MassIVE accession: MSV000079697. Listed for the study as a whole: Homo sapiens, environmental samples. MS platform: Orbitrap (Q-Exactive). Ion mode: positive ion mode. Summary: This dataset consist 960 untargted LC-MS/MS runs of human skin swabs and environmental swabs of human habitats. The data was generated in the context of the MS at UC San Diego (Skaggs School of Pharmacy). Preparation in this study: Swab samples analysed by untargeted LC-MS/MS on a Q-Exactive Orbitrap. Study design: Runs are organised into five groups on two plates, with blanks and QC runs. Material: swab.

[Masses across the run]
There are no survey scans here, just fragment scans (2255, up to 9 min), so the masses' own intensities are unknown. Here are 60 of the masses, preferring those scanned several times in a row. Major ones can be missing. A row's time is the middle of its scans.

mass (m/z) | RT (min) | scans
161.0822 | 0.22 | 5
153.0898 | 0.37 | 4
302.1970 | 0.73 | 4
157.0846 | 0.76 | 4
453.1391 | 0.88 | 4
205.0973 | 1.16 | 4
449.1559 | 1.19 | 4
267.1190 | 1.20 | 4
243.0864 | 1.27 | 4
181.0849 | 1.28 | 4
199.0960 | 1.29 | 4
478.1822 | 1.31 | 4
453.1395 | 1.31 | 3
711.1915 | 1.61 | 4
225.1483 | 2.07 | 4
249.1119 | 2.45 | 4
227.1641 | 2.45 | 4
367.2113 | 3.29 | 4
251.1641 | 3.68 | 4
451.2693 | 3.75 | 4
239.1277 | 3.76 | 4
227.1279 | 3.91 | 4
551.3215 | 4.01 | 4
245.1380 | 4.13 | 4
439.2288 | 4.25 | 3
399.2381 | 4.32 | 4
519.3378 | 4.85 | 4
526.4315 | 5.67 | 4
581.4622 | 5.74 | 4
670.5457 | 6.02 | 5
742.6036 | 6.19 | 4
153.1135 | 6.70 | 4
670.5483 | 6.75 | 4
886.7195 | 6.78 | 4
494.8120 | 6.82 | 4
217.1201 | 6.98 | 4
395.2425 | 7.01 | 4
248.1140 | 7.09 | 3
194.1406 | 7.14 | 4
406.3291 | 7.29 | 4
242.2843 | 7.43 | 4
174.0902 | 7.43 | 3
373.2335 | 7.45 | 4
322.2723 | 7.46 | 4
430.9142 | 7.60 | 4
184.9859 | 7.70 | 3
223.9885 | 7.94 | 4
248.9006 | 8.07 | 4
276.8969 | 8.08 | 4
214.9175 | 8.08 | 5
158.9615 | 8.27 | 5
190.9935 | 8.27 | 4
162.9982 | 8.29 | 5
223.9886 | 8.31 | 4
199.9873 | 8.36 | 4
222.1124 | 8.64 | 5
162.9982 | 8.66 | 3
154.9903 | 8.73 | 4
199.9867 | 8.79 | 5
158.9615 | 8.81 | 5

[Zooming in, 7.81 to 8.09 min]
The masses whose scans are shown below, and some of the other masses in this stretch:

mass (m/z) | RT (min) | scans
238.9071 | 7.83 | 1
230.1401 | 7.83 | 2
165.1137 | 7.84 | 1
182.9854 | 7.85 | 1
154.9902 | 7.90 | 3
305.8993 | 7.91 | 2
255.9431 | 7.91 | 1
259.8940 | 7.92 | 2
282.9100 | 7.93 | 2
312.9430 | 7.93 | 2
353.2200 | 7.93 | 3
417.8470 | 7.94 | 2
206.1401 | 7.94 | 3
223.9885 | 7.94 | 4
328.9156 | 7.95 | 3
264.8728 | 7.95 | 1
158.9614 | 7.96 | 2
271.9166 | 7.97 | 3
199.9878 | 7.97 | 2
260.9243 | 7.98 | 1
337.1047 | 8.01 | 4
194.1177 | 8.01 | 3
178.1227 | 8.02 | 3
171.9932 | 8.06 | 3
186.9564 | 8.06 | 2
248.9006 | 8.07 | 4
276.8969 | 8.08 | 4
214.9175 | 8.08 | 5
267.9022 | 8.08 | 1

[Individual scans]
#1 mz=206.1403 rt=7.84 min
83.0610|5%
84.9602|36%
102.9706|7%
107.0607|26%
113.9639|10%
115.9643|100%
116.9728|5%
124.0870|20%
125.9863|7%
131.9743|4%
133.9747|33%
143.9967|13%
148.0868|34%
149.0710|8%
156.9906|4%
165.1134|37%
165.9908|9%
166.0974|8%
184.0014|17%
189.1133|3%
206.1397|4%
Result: Ion formula C10H16N5+; adduct and structure open. A better scan would help confirm this. Some main peaks are unassigned, so the spectrum may be mixed.

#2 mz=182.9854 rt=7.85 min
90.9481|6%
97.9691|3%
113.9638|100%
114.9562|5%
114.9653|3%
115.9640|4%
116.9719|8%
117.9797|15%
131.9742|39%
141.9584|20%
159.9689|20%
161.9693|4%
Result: Reads as inorganic or metal-containing ion.

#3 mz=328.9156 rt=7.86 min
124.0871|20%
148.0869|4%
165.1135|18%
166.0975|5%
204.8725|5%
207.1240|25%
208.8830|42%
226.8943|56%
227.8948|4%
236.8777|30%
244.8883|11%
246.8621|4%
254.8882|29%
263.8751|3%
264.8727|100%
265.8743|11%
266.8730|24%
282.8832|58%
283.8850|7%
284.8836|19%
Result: Reads as inorganic or metal-containing ion.

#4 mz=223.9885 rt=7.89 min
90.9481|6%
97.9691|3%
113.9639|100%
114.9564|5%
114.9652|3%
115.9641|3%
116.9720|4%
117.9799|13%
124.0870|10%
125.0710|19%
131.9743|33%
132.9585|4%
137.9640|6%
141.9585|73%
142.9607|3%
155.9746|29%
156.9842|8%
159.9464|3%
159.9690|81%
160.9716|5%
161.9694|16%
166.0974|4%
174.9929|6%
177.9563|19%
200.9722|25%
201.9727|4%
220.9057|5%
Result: Reads as inorganic or metal-containing ion.

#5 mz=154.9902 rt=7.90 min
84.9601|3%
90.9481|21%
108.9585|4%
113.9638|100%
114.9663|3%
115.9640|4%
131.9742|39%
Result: Reads as inorganic or metal-containing ion.

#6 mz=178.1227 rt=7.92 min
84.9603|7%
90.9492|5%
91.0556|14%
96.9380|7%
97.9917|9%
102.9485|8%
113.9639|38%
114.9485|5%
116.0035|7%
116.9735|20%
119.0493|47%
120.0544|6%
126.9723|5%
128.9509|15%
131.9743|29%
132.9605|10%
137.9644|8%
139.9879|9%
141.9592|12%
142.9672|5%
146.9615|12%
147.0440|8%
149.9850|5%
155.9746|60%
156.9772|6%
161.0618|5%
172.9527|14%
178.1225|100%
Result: Ion formula probably C11H16NO+. Some main peaks are unassigned, so the spectrum may be mixed.

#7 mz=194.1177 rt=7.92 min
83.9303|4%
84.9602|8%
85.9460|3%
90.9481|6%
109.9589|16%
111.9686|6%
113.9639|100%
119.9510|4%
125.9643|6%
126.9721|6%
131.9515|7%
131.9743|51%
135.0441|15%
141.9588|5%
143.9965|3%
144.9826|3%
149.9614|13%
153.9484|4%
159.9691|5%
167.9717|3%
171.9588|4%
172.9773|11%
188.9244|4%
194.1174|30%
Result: Ion formula probably C11H16NO2+. Some main peaks are unassigned, so the spectrum may be mixed.

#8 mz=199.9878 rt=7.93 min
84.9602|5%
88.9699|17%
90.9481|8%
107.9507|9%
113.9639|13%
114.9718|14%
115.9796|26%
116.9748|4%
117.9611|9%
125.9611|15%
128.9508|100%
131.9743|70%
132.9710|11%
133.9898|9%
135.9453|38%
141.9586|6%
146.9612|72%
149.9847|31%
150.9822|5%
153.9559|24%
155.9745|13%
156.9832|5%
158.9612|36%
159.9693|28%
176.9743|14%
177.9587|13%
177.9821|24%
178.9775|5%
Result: Reads as inorganic or metal-containing ion.

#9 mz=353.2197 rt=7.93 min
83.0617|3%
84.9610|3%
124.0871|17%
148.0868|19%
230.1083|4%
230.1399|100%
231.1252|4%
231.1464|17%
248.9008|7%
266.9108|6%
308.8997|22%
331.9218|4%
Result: Likely magnesium adduct ion: MgC13H35N3O4S+.

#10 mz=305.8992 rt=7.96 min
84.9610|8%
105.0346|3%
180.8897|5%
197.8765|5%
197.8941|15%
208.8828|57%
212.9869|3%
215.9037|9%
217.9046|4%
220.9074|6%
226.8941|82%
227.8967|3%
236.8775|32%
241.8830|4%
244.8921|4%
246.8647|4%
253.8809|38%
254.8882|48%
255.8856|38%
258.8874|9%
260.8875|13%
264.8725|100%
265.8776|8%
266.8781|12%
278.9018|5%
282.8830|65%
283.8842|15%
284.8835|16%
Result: Reads as inorganic or metal-containing ion.

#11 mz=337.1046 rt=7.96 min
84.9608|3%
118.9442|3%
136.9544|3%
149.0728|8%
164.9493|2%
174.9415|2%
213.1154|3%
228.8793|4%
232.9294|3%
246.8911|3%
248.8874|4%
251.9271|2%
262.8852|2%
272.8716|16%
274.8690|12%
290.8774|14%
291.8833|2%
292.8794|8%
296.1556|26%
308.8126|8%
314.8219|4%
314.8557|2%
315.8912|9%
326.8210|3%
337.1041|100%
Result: Ion formula C18H18NaO5+; adduct and structure open. This ion alone may not settle the call.

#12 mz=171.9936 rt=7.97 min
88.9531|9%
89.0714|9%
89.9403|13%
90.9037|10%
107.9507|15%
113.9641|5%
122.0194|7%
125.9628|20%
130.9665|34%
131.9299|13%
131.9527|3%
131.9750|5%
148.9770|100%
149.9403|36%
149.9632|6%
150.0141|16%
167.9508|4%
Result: Reads as inorganic or metal-containing ion.

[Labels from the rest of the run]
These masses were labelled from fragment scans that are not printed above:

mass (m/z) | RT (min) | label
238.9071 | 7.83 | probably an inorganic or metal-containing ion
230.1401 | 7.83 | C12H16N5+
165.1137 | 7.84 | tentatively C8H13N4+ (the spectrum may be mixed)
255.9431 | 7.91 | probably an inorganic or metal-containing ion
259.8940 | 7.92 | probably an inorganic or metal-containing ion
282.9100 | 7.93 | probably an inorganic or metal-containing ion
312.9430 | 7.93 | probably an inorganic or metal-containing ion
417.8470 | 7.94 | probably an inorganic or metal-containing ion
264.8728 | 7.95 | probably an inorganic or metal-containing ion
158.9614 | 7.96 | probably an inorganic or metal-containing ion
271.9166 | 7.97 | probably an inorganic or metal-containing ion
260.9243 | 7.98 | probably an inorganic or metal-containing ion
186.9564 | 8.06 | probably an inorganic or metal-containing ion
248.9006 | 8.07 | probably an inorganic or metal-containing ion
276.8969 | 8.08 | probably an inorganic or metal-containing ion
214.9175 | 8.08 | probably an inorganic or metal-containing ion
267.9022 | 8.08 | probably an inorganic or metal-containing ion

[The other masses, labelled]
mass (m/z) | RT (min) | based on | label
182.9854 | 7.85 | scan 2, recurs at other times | probably an inorganic or metal-containing ion (perhaps background, or a peak's tail)
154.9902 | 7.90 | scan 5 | probably an inorganic or metal-containing ion
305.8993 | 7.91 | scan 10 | probably an inorganic or metal-containing ion
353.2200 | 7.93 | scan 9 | probably a magnesium adduct ion
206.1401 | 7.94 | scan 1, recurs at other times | probably C10H16N5+ (the spectrum may be mixed) (perhaps background, or a peak's tail)
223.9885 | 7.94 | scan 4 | probably an inorganic or metal-containing ion
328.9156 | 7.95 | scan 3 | probably an inorganic or metal-containing ion
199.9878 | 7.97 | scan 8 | probably an inorganic or metal-containing ion
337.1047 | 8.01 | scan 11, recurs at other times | probably C18H18NaO5+ (perhaps background, or a peak's tail)
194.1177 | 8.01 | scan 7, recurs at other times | tentatively C11H16NO2+ (the spectrum may be mixed) (perhaps background, or a peak's tail)
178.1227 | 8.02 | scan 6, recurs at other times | tentatively C11H16NO+ (the spectrum may be mixed) (perhaps background, or a peak's tail)
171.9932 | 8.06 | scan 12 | probably an inorganic or metal-containing ion